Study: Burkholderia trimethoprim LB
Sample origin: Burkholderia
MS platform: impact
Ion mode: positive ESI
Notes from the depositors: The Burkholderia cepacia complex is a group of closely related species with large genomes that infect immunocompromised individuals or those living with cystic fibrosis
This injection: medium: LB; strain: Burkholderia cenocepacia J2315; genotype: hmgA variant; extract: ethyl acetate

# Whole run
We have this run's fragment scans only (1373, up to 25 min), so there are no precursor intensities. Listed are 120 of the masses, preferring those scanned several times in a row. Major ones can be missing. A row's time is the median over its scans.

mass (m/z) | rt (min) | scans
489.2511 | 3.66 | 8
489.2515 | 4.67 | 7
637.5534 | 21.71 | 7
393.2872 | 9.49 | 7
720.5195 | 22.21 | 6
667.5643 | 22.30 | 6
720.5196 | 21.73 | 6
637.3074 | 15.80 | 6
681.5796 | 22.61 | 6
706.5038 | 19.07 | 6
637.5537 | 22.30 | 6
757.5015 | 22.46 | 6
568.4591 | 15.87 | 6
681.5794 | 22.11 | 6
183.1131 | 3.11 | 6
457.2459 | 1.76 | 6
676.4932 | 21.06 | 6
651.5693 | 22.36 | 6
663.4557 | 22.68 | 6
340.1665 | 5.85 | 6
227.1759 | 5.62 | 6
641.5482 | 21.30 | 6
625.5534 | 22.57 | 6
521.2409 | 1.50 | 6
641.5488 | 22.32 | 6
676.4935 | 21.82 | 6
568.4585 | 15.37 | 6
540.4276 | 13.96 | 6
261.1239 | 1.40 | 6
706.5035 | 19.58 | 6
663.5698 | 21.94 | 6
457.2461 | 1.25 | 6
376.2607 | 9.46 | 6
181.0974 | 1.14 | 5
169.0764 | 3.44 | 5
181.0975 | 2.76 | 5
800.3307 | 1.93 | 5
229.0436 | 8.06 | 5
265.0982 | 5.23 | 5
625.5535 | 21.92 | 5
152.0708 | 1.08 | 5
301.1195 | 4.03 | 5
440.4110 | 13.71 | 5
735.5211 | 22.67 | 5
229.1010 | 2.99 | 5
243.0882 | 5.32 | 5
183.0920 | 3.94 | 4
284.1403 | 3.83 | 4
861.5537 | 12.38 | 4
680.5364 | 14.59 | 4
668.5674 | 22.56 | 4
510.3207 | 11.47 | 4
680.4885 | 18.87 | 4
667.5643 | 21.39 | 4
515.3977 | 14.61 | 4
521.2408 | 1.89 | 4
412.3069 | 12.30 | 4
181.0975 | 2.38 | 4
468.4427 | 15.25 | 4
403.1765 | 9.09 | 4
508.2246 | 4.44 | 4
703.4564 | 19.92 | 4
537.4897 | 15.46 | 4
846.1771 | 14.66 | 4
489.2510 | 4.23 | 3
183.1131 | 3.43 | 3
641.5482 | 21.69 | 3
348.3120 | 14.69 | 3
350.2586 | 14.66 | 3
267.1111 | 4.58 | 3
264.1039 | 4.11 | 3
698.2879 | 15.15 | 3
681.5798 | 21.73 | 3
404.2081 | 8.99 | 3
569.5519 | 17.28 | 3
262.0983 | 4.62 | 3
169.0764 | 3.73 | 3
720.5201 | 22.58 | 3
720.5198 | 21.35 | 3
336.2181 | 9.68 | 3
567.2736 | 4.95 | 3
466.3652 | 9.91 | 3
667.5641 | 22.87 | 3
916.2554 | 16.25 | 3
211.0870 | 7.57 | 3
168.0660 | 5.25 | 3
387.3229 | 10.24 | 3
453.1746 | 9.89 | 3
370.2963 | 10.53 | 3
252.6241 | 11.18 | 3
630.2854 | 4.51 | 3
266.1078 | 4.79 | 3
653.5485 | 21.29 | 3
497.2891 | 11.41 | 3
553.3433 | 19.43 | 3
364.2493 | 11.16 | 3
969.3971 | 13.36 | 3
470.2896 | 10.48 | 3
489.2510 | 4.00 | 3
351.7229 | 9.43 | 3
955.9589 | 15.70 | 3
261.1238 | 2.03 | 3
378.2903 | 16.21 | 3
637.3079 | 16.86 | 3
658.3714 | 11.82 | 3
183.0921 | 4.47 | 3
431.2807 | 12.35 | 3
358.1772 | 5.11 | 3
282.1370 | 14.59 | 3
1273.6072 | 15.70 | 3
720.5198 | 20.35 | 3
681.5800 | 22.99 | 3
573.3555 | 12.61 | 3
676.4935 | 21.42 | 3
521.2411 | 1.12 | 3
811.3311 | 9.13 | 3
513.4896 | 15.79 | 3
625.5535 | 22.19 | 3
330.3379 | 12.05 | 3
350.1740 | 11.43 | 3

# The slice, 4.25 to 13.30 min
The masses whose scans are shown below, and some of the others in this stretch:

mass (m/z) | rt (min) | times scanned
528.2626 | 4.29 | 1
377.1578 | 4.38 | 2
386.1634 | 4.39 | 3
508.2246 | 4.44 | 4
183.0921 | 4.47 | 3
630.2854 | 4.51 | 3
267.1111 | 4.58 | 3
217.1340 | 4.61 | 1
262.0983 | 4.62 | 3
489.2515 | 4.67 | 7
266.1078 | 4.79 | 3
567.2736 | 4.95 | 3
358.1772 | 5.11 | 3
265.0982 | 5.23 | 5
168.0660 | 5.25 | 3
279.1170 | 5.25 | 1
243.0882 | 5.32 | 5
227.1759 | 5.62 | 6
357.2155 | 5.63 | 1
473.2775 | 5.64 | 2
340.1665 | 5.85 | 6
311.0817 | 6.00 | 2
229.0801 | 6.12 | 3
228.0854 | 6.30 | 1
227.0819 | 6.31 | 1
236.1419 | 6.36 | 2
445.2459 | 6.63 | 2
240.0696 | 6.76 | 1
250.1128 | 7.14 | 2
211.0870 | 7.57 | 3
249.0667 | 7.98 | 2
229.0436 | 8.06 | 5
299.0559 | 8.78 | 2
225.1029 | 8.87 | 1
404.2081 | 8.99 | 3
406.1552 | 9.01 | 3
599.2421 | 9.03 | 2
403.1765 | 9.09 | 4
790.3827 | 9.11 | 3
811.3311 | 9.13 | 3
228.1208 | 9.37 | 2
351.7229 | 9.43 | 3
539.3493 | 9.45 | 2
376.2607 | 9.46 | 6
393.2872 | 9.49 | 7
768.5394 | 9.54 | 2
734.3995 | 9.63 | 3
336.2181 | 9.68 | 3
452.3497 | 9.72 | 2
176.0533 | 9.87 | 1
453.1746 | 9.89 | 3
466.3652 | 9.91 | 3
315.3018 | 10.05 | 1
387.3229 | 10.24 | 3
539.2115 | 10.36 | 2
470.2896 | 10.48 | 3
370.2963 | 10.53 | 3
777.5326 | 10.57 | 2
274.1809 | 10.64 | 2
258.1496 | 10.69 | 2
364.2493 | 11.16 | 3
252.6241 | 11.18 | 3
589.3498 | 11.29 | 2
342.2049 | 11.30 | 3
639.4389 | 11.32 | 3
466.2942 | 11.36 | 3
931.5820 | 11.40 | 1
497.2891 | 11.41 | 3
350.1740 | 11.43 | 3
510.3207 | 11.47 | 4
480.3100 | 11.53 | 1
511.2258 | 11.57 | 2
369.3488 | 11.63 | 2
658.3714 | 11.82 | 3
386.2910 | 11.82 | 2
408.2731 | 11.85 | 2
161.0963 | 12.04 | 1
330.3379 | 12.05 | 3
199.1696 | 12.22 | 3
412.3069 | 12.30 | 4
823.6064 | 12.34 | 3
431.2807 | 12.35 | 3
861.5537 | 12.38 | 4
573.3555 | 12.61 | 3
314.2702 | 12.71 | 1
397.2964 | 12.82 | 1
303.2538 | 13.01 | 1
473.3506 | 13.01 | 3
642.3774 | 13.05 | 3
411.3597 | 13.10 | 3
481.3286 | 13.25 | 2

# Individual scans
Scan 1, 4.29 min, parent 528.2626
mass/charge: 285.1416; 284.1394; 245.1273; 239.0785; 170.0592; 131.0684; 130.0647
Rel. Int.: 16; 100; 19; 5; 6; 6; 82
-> Ion formula C30H34N5O4+; adduct and structure open. Confidence 0.96. Likely class: Carboxylic acids and derivatives.
Peak formulas, by exact mass:
  130.0647 = C9H8N+
  170.0592 = C11H8NO+
  245.1273 = C14H17N2O2+
  284.1394 = C16H18N3O2+

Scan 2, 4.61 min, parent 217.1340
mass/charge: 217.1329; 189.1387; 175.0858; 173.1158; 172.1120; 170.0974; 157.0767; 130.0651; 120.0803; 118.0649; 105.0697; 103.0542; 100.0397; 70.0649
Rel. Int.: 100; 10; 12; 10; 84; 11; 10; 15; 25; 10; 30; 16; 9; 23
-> Ion formula C13H17N2O+; adduct and structure open. May be an in-source fragment. Confidence 0.99.
Peak formulas, by exact mass:
  70.0649 = C4H8N+ loss of C9H9NO
  103.0542 = C8H7+ loss of C5H10N2O
  105.0697 = C8H9+ loss of C5H8N2O
  118.0649 = C8H8N+ loss of C5H9NO
  120.0803 = C8H10N+ loss of C5H7NO
  130.0651 = C9H8N+ loss of C4H9NO
  157.0767 = C10H9N2+ loss of C3H8O
  172.1120 = C12H14N+ loss of CH3NO
  175.0858 = C10H11N2O+ loss of C3H6
  189.1387 = C12H17N2+ loss of CO
  217.1329 = precursor

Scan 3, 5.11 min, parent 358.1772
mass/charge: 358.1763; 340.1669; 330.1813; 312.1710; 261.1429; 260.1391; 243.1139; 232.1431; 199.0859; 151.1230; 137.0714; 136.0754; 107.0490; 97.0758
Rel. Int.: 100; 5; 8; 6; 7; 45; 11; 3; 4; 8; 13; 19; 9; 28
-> Likely formula C19H23N3O4 ([M+H]+, ion C19H24N3O4+). Confidence 0.97.
Peak formulas, by exact mass:
  97.0758 = C5H9N2+
  107.0490 = C7H7O+
  136.0754 = C8H10NO+
  137.0714 = C7H9N2O+
  151.1230 = C9H15N2+
  199.0859 = C12H11N2O+ loss of C7H13NO3
  260.1391 = C14H18N3O2+ loss of C5H6O2
  312.1710 = C18H22N3O2+ loss of CH2O2
  330.1813 = C18H24N3O3+ loss of CO
  358.1763 = precursor

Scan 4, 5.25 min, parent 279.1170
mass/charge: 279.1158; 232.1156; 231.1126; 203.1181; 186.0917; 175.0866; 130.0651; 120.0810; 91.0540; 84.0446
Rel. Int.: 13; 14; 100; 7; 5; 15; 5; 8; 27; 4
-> Likely formula C14H18N2O2S ([M+H]+, ion C14H19N2O2S+). Confidence 0.99. Likely class: Carboxylic acids and derivatives.
Possible structures for C14H18N2O2S [M+H]+ (probability):
  0.21 3-benzyl-6-(2-methylsulfanylethyl)piperazine-2,5-dione, CSCCC1NC(=O)C(Cc2ccccc2)NC1=O (in silico)
  0.79 something else
Peak formulas, by exact mass:
  84.0446 = C4H6NO+ loss of C10H13NOS
  91.0540 = C7H7+ loss of C7H12N2O2S
  120.0810 = C8H10N+ loss of C6H9NO2S
  130.0651 = C9H8N+ loss of C5H11NO2S
  175.0866 = C10H11N2O+ loss of C4H8OS
  186.0917 = C12H12NO+ loss of C2H7NOS
  203.1181 = C12H15N2O+ loss of C2H4OS
  231.1126 = C13H15N2O2+ loss of CH4S
  279.1158 = precursor

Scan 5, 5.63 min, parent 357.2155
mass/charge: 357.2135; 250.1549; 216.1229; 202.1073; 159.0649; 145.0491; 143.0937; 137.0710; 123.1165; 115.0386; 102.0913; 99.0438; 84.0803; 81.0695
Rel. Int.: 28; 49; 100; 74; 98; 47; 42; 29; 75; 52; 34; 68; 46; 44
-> Likely magnesium adduct ion: MgC17H34N2O2Cl+. Confidence 0.51.

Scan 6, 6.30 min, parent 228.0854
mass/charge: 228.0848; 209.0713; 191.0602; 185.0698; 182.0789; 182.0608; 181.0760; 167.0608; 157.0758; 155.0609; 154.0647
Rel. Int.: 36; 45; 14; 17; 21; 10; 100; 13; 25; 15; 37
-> Likely formula C13H10N2O2 ([M+H]+, ion C13H11N2O2+). What was isolated is the M+1 isotope of that ion. Confidence 0.92.

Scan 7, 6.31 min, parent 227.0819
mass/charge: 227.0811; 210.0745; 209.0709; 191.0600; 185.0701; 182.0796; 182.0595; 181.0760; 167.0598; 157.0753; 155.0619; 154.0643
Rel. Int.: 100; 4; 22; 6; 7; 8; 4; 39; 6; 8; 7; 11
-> Likely formula C13H10N2O2 ([M+H]+, ion C13H11N2O2+). Confidence 0.99.
Possible structures for C13H10N2O2 [M+H]+ (probability):
  0.46 Sphecoline G, CC(=O)c1nc(O)cc2c1[nH]c1ccccc12
  0.07 4-methyl-1,10-dihydro-1,10-phenanthroline-2,9-dione, Cc1cc(=O)[nH]c2c1ccc1ccc(=O)[nH]c12
  0.03 C=C(O)c1c[nH]c2c(=O)[nH]c3ccccc3c12
  0.03 CC(=O)c1cc(=O)[nH]c2[nH]c3ccccc3c12 (in silico)
  0.41 something else
Peak formulas, by exact mass:
  154.0643 = C11H8N+ loss of C2H3NO2
  157.0753 = C10H9N2+ loss of C3H2O2
  167.0598 = C11H7N2+ loss of C2H4O2
  181.0760 = C12H9N2+ loss of CH2O2
  182.0595 = C12H8NO+ loss of CH3NO
  185.0701 = C11H9N2O+ loss of C2H2O
  191.0600 = C13H7N2+ loss of 2 H2O
  209.0709 = C13H9N2O+ loss of H2O
  227.0811 = precursor

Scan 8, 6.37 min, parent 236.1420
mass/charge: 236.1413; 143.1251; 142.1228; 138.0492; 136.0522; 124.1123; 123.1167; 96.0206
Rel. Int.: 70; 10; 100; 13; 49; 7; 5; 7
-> Fragments with one fitting formula: 142.1228 C8H16NO+.

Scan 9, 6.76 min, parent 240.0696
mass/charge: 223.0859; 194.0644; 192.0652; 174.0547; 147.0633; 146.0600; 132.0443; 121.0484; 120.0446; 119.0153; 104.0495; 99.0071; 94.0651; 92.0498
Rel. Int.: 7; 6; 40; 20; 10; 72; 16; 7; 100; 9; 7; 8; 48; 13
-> Tentatively Thiobutacin, CSC(CC(=O)c1ccccc1N)C(=O)O (C11H13NO3S, [M+H]+). Confidence 0.69.
Possible structures for C11H13NO3S [M+H]+ (probability):
  0.69 Thiobutacin, CSC(CC(=O)c1ccccc1N)C(=O)O
  0.06 4-anilino-2-methylsulfanyl-4-oxobutanoic acid, CSC(CC(=O)Nc1ccccc1)C(=O)O
  0.25 something else
Peak formulas, by exact mass:
  92.0498 = C6H6N+ loss of C5H8O3S
  94.0651 = C6H8N+ loss of C5H6O3S
  99.0071 = C4H3O3+ loss of C7H11NS
  104.0495 = C7H6N+ loss of C4H8O3S
  119.0153 = C4H7O2S+ loss of C7H7NO
  120.0446 = C7H6NO+ loss of C4H8O2S
  132.0443 = C8H6NO+ loss of C3H8O2S
  146.0600 = C9H8NO+ loss of C2H6O2S
  174.0547 = C10H8NO2+
  192.0652 = C10H10NO3+ loss of CH4S

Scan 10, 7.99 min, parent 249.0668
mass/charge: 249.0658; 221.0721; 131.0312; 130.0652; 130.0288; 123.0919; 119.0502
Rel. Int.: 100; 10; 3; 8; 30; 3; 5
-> Candidate ion formulas, none certain: C12H10FN2O3+, score 0.36. Neutral losses: CO to 221.0721.

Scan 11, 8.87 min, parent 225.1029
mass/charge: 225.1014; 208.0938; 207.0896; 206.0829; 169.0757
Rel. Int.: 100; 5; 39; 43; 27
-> Ion formula C14H13N2O+; adduct and structure open. Confidence 1.00.
Peak formulas, by exact mass:
  169.0757 = C11H9N2+ loss of C3H4O
  206.0829 = C14H10N2+•
  225.1014 = precursor

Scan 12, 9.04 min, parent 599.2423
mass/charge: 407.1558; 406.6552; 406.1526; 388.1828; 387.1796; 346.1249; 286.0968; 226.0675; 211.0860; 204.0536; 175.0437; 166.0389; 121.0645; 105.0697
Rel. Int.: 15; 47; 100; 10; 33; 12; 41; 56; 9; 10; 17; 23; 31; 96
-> Fragments with one fitting formula: 121.0645 C8H9O+, 105.0697 C8H9+.

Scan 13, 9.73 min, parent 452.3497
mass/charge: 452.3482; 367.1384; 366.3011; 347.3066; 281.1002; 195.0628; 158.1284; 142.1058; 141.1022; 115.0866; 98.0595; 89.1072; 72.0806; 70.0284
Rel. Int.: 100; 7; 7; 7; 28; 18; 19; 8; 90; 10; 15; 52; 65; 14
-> Formula C25H45N3O4 ([M+H]+), rings plus double bonds: 5. No structure assigned.
Peak formulas, by exact mass:
  70.0284 = C3H4NO+
  72.0806 = C4H10N+
  89.1072 = C4H13N2+
  98.0595 = C5H8NO+
  115.0866 = C5H11N2O+
  141.1022 = C7H13N2O+
  158.1284 = C7H16N3O+
  195.0628 = C8H9N3O3+•
  366.3011 = C22H40NO3+ loss of C3H6N2O
  452.3482 = precursor

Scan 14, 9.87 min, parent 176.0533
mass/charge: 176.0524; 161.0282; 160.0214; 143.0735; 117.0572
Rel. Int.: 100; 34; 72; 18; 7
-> Likely formula C10H9NS ([M+H]+, ion C10H10NS+). Confidence 0.78.
Possible structures for C10H9NS [M+H]+ (probability):
  0.46 8-methylsulfanylquinoline, CSc1cccc2cccnc12
  0.54 something else
Peak formulas, by exact mass:
  143.0735 = C10H9N+•
  160.0214 = C9H6NS+ loss of CH4
  176.0524 = precursor

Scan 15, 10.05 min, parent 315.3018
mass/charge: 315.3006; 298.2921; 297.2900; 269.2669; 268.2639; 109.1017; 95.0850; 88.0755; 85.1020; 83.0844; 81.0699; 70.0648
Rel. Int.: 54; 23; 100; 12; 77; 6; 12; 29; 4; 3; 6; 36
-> Likely formula C18H38N2O2 ([M+H]+, ion C18H39N2O2+). Confidence 0.76.
Peak formulas, by exact mass:
  70.0648 = C4H8N+
  81.0699 = C6H9+
  88.0755 = C4H10NO+
  95.0850 = C7H11+
  109.1017 = C8H13+
  268.2639 = C17H34NO+ loss of CH5NO
  297.2900 = C18H37N2O+ loss of H2O
  315.3006 = precursor

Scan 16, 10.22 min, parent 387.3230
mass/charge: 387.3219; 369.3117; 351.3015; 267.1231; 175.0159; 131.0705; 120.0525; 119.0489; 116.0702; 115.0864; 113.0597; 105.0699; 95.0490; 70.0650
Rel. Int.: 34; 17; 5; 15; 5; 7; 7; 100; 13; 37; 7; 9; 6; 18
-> Likely formula C21H42N2O4 ([M+H]+, ion C21H43N2O4+). Confidence 0.98. Likely class: Carboxylic acids and derivatives.
Peak formulas, by exact mass:
  70.0650 = C4H8N+
  95.0490 = C6H7O+
  105.0699 = C8H9+
  113.0597 = C6H9O2+
  115.0864 = C5H11N2O+
  116.0702 = C5H10NO2+
  119.0489 = C8H7O+
  131.0705 = C6H11O3+
  369.3117 = C21H41N2O3+ loss of H2O
  387.3219 = precursor

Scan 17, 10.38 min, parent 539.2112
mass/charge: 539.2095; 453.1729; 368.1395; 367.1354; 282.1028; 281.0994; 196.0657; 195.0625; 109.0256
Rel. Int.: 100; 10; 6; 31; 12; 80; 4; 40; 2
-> Ion formula C24H36NaO12+; adduct and structure open. Confidence 1.00.
Peak formulas, by exact mass:
  195.0625 = C8H12NaO4+
  281.0994 = C12H18NaO6+
  367.1354 = C16H24NaO8+ loss of C8H12O4
  453.1729 = C20H30NaO10+ loss of C4H6O2
  539.2095 = precursor

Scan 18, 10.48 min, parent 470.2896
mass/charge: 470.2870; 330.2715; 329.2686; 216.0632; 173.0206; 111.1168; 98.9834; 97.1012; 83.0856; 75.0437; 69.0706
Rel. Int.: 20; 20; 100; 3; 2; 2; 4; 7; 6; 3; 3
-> Ion formula C21H45NO8P+; adduct and structure open. Confidence 0.96. Likely class: Glycerophospholipids.
Peak formulas, by exact mass:
  83.0856 = C6H11+
  97.1012 = C7H13+
  329.2686 = C19H37O4+ loss of C2H8NO4P
  470.2870 = precursor

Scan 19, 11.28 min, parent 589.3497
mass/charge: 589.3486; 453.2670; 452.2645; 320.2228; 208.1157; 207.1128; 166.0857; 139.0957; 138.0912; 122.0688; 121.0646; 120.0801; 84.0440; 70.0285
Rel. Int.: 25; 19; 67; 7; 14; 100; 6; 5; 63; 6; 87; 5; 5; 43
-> Candidate ion formulas, none certain: C32H49N2O8+, score 0.46. Fragments with one fitting formula: 138.0912 C8H12NO+, 121.0646 C8H9O+, 120.0801 C8H10N+, 84.0440 C4H6NO+, 70.0285 C3H4NO+.

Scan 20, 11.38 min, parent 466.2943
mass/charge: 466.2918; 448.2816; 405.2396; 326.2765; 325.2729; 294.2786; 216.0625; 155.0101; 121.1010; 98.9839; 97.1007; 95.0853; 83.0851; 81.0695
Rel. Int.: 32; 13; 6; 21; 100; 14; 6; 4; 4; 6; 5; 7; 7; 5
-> Lipid: LPE 17:1 (C22H44NO7P, [M+H]+).
Peak formulas, by exact mass:
  81.0695 = C6H9+
  83.0851 = C6H11+
  95.0853 = C7H11+
  97.1007 = C7H13+
  98.9839 = H4O4P+
  121.1010 = C9H13+
  216.0625 = C5H15NO6P+
  294.2786 = C19H36NO+ loss of C3H9O6P
  325.2729 = C20H37O3+ loss of C2H8NO4P
  405.2396 = C20H38O6P+ loss of C2H7NO
  448.2816 = C22H43NO6P+ loss of H2O
  466.2918 = precursor

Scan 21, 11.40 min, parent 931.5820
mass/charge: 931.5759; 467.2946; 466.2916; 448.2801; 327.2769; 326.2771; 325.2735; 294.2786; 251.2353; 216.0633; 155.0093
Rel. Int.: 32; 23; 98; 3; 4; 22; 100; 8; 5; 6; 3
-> Elutes with scan 20, and the two masses fit one molecule, C22H44NO7P, as [M+H]+ there and [2M+H]+ here. The ion is then C44H89N2O14P2+.
Peak formulas, by exact mass:
  216.0633 = C5H15NO6P+
  294.2786 = C19H36NO+
  325.2735 = C20H37O3+
  466.2916 = C22H45NO7P+
  931.5759 = precursor

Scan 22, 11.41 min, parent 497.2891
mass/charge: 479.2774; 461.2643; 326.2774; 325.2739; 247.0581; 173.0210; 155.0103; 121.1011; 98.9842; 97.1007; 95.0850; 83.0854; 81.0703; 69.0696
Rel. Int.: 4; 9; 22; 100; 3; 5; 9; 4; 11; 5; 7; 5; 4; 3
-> Likely formula C23H45O9P ([M+H]+, ion C23H46O9P+). Confidence 1.00. Likely class: Glycerophospholipids.
Peak formulas, by exact mass:
  83.0854 = C6H11+
  95.0850 = C7H11+
  97.1007 = C7H13+
  98.9842 = H4O4P+
  155.0103 = C3H8O5P+
  173.0210 = C3H10O6P+
  325.2739 = C20H37O3+ loss of C3H9O6P
  461.2643 = C23H42O7P+ loss of 2 H2O
  479.2774 = C23H44O8P+ loss of H2O

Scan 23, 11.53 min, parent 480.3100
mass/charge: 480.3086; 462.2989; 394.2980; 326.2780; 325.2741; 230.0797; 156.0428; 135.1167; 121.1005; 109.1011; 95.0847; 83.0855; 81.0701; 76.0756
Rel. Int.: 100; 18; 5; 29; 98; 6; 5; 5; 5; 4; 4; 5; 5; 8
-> Likely formula C23H46NO7P ([M+H]+, ion C23H47NO7P+). Confidence 0.99. Likely class: Glycerophospholipids.
Possible structures for C23H46NO7P [M+H]+ (probability):
  0.15 CCCCCCCC=CCCCCCCCC(=O)OCC(O)COP(=O)(O)OCCNC (in silico)
  0.04 CCCCCCC1CC1CCCCCCCC(=O)OCC(O)COP(=O)(O)OCCNC (in silico)
  0.81 something else
Peak formulas, by exact mass:
  76.0756 = C3H10NO+
  81.0701 = C6H9+
  83.0855 = C6H11+
  95.0847 = C7H11+
  109.1011 = C8H13+
  121.1005 = C9H13+
  135.1167 = C10H15+
  156.0428 = C3H11NO4P+
  325.2741 = C20H37O3+ loss of C3H10NO4P
  462.2989 = C23H45NO6P+ loss of H2O
  480.3086 = precursor

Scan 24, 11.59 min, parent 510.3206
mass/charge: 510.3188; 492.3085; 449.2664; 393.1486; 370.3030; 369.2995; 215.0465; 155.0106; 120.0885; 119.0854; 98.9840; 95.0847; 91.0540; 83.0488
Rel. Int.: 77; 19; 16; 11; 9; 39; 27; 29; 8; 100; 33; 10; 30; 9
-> Likely formula C24H48NO8P ([M+H]+, ion C24H49NO8P+). This scan alone may not settle the call. Confidence 0.86.
Peak formulas, by exact mass:
  83.0488 = C5H7O+
  91.0540 = C7H7+
  95.0847 = C7H11+
  98.9840 = H4O4P+
  119.0854 = C9H11+
  155.0106 = C3H8O5P+
  215.0465 = C9H12O4P+
  369.2995 = C22H41O4+ loss of C2H8NO4P
  449.2664 = C22H42O7P+ loss of C2H7NO
  492.3085 = C24H47NO7P+ loss of H2O
  510.3188 = precursor

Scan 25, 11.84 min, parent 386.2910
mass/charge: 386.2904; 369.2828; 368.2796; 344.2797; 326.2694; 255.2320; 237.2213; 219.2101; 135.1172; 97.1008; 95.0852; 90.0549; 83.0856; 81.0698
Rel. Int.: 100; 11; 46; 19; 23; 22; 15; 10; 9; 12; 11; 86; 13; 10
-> Likely formula C21H39NO5 ([M+H]+, ion C21H40NO5+). Confidence 0.97.
Peak formulas, by exact mass:
  81.0698 = C6H9+
  83.0856 = C6H11+
  90.0549 = C3H8NO2+
  95.0852 = C7H11+
  97.1008 = C7H13+
  135.1172 = C10H15+
  219.2101 = C16H27+ loss of C5H13NO5
  237.2213 = C16H29O+ loss of C5H11NO4
  255.2320 = C16H31O2+ loss of C5H9NO3
  326.2694 = C19H36NO3+ loss of C2H4O2
  344.2797 = C19H38NO4+ loss of C2H2O
  368.2796 = C21H38NO4+ loss of H2O
  386.2904 = precursor

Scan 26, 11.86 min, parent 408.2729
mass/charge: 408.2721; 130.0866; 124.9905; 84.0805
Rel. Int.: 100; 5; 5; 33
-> Appears at about the same time as scan 25, and together they fit one molecule, C21H39NO5, as [M+H]+ there and [M+Na]+ here. The ion is then C21H39NNaO5+.
Peak formulas, by exact mass:
  84.0805 = C5H10N+
  130.0866 = C6H12NO2+
  408.2721 = precursor

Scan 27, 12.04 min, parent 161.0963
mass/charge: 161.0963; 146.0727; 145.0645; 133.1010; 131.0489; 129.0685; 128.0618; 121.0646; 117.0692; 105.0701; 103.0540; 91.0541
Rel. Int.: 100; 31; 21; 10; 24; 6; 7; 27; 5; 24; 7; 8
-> Ion formula C11H13O+; adduct and structure open. Confidence 1.00.
Peak formulas, by exact mass:
  91.0541 = C7H7+ loss of C4H6O
  103.0540 = C8H7+ loss of C3H6O
  105.0701 = C8H9+ loss of C3H4O
  117.0692 = C9H9+ loss of C2H4O
  121.0646 = C8H9O+ loss of C3H4
  128.0618 = C10H8+•
  131.0489 = C9H7O+ loss of C2H6
  133.1010 = C10H13+ loss of CO
  145.0645 = C10H9O+ loss of CH4
  146.0727 = C10H10O+•
  161.0963 = precursor

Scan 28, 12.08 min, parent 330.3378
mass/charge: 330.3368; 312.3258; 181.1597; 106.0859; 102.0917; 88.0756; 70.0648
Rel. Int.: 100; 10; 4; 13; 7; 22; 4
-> Ion formula C20H44NO2+; adduct and structure open. Confidence 1.00.
Peak formulas, by exact mass:
  312.3258 = C20H42NO+ loss of H2O
  330.3368 = precursor

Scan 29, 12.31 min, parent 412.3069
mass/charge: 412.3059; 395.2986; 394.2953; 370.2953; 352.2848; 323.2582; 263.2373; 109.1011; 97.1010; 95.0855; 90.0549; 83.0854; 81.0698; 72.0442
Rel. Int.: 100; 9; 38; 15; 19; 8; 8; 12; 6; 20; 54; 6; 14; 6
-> Ion formula C23H42NO5+; adduct and structure open. Confidence 0.99. Likely class: Carboxylic acids and derivatives.
Peak formulas, by exact mass:
  72.0442 = C3H6NO+
  81.0698 = C6H9+
  83.0854 = C6H11+
  90.0549 = C3H8NO2+
  95.0855 = C7H11+
  97.1010 = C7H13+
  109.1011 = C8H13+
  263.2373 = C18H31O+ loss of C5H11NO4
  323.2582 = C20H35O3+ loss of C3H7NO2
  352.2848 = C21H38NO3+ loss of C2H4O2
  370.2953 = C21H40NO4+ loss of C2H2O
  394.2953 = C23H40NO4+ loss of H2O
  412.3059 = precursor

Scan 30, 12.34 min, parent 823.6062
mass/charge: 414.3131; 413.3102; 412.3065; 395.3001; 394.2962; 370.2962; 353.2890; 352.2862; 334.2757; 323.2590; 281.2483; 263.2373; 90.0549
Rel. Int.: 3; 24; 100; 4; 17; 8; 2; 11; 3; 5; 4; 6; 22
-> Ion formula C46H83N2O10+; adduct and structure open. Confidence 0.92.
Peak formulas, by exact mass:
  90.0549 = C3H8NO2+
  263.2373 = C18H31O+
  352.2862 = C24H36N2+•
  394.2962 = C26H38N2O+•
  412.3065 = C23H42NO5+

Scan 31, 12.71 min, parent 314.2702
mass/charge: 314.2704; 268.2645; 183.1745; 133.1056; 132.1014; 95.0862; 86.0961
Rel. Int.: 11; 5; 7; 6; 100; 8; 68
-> Likely formula C18H35NO3 ([M+H]+, ion C18H36NO3+). Confidence 0.98. Likely class: Carboxylic acids and derivatives.
Peak formulas, by exact mass:
  86.0961 = C5H12N+
  95.0862 = C7H11+
  132.1014 = C6H14NO2+ loss of C12H22O
  183.1745 = C12H23O+ loss of C6H13NO2
  314.2704 = precursor

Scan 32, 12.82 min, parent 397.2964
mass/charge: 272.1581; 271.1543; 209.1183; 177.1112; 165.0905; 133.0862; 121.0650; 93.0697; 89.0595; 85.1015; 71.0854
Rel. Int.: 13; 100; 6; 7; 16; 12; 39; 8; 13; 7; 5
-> Likely formula C23H40O5 ([M+H]+, ion C23H41O5+). Confidence 0.96.
Possible structures for C23H40O5 [M+H]+ (probability):
  0.25 CCCCCCC(C)(C)c1ccc(OCCOCCOCCOCCO)cc1
  0.19 nonoxynol 4, CCCCCCCCCc1ccc(OCCOCCOCCOCCO)cc1
  0.56 something else
Peak formulas, by exact mass:
  71.0854 = C5H11+
  85.1015 = C6H13+
  93.0697 = C7H9+
  121.0650 = C8H9O+
  165.0905 = C10H13O2+
  271.1543 = C14H23O5+ loss of C9H18

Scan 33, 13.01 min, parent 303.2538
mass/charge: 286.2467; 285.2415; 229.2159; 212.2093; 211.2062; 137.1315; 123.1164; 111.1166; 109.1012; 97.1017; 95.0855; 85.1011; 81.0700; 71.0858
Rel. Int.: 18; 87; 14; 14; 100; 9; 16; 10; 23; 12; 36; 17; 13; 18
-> [M+H]+ of MG 14:0, C17H34O4; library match, given at the level the spectrum supports.
Peak formulas, by exact mass:
  81.0700 = C6H9+
  85.1011 = C6H13+
  95.0855 = C7H11+
  97.1017 = C7H13+
  109.1012 = C8H13+
  111.1166 = C8H15+ loss of C9H20O4
  123.1164 = C9H15+
  137.1315 = C10H17+
  211.2062 = C14H27O+ loss of C3H8O3
  229.2159 = C14H29O2+ loss of C3H6O2
  285.2415 = C17H33O3+ loss of H2O

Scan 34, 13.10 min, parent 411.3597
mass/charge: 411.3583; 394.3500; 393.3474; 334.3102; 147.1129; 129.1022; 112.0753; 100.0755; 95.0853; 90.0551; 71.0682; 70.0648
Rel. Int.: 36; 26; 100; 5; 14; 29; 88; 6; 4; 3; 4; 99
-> Likely formula C24H46N2O3 ([M+H]+, ion C24H47N2O3+). Confidence 0.72.
Peak formulas, by exact mass:
  70.0648 = C4H8N+
  95.0853 = C7H11+
  100.0755 = C5H10NO+
  112.0753 = C6H10NO+
  129.1022 = C6H13N2O+
  147.1129 = C6H15N2O2+
  334.3102 = C22H40NO+ loss of C2H7NO2
  393.3474 = C24H45N2O2+ loss of H2O
  411.3583 = precursor

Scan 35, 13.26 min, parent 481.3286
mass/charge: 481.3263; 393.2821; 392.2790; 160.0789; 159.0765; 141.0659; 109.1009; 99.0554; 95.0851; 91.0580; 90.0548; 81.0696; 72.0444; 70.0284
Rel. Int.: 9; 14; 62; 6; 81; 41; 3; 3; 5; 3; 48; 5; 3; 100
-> Candidate ion formulas, none certain: C26H45N2O6+, score 0.86. Assuming C26H45N2O6+: fragment formulas: 392.2790 C23H38NO4+, 159.0765 C6H11N2O3+, 141.0659 C6H9N2O2+, 95.0851 C7H11+, 90.0548 C3H8NO2+, 81.0696 C6H9+, 70.0284 C3H4NO+.

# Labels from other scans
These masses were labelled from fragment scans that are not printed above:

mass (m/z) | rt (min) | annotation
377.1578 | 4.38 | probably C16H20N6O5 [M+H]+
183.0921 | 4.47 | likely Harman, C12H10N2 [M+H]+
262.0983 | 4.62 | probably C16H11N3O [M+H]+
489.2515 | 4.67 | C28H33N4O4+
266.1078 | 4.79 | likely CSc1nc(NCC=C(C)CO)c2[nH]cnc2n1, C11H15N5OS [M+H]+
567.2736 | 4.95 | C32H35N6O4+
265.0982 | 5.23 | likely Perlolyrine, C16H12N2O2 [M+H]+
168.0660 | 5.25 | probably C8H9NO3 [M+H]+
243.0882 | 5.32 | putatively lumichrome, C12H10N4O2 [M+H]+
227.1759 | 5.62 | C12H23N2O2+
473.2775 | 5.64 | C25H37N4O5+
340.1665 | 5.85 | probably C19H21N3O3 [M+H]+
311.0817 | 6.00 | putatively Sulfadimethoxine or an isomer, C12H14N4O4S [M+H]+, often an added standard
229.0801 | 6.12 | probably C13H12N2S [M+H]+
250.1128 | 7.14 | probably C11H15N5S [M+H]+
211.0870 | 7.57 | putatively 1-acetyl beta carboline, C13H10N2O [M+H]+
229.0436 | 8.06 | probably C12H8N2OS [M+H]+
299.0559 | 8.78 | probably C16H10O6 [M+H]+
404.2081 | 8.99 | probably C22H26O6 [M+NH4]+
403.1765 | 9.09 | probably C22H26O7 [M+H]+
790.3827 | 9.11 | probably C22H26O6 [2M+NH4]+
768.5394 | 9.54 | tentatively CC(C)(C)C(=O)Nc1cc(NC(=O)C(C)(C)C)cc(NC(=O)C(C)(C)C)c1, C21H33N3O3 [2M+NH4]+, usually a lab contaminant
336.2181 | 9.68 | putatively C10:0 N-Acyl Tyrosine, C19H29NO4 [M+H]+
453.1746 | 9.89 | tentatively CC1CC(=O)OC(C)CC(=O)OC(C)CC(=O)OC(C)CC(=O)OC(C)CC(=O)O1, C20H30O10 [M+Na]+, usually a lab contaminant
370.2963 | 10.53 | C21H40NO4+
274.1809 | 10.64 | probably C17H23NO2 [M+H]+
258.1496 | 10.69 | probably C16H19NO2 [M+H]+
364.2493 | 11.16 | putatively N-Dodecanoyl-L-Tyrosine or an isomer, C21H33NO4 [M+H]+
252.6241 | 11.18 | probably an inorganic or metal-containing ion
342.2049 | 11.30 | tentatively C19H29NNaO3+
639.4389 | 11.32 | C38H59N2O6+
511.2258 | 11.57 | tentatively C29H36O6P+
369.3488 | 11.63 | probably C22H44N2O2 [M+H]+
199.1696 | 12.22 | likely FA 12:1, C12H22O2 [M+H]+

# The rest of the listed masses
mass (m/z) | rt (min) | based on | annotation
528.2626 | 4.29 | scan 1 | C30H34N5O4+
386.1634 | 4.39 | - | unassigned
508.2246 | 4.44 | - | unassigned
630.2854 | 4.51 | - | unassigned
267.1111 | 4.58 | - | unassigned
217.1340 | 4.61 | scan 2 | C13H17N2O+
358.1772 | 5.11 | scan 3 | probably C19H23N3O4 [M+H]+
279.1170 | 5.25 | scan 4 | probably C14H18N2O2S [M+H]+
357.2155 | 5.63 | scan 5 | probably a magnesium adduct ion
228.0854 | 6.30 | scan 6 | perhaps an isotope peak of C13H11N2O2+
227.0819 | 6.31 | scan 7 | probably C13H10N2O2 [M+H]+
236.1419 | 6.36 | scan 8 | unassigned
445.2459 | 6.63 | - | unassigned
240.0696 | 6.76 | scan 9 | tentatively Thiobutacin, C11H13NO3S [M+H]+
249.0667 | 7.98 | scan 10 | unassigned
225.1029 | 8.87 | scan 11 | C14H13N2O+
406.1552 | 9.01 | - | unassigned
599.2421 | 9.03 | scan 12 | unassigned
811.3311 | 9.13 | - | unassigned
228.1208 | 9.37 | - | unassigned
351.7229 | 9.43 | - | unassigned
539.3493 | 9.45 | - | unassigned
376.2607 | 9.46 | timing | probably [M+H]+ of the molecule that gives 768.5394 (C21H33N3O3), usually a lab contaminant
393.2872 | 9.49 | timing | probably [M+NH4]+ of the molecule that gives 768.5394 (C21H33N3O3), usually a lab contaminant
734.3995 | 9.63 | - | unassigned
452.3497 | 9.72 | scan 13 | probably C25H45N3O4 [M+H]+
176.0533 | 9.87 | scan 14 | probably C10H9NS [M+H]+
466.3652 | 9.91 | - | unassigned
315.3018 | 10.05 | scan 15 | probably C18H38N2O2 [M+H]+
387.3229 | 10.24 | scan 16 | probably C21H42N2O4 [M+H]+
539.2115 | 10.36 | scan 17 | C24H36NaO12+
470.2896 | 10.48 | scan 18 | C21H45NO8P+
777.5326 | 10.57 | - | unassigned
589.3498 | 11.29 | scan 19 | unassigned
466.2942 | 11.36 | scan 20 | LPE 17:1, C22H44NO7P [M+H]+
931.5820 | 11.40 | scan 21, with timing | probably [2M+H]+ of the molecule that gives 466.2942 (LPE 17:1)
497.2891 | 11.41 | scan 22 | probably C23H45O9P [M+H]+
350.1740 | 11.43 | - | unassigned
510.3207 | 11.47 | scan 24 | probably C24H48NO8P [M+H]+
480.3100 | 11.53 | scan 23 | probably C23H46NO7P [M+H]+
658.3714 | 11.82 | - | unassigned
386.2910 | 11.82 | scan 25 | probably C21H39NO5 [M+H]+
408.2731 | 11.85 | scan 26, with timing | probably [M+Na]+ of the molecule that gives 386.2910 (C21H39NO5)
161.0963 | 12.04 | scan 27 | C11H13O+
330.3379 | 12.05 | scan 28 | C20H44NO2+
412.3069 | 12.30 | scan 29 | C23H42NO5+
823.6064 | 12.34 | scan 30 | C46H83N2O10+
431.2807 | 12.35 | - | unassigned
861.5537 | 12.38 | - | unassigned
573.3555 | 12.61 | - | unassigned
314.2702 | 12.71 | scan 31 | probably C18H35NO3 [M+H]+
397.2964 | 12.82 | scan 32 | probably C23H40O5 [M+H]+
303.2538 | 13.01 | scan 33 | putatively MG 14:0, C17H34O4 [M+H]+
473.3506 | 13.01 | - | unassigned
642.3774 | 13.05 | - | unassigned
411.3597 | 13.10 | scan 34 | probably C24H46N2O3 [M+H]+
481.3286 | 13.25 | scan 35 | unassigned

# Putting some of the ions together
- At 9.54 min, 3 masses probably come from one molecule, tentatively CC(C)(C)C(=O)Nc1cc(NC(=O)C(C)(C)C)cc(NC(=O)C(C)(C)C)c1 (C21H33N3O3), usually a lab contaminant: 768.5394 [2M+NH4]+, 376.2607 [M+H]+ and 393.2872 [M+NH4]+.
- At 11.36 min, 2 masses probably come from one molecule, LPE 17:1 (C22H44NO7P): 466.2942 [M+H]+ and 931.5820 [2M+H]+.
- At 11.82 min, 2 masses probably come from one molecule, C21H39NO5: 386.2910 [M+H]+ and 408.2731 [M+Na]+.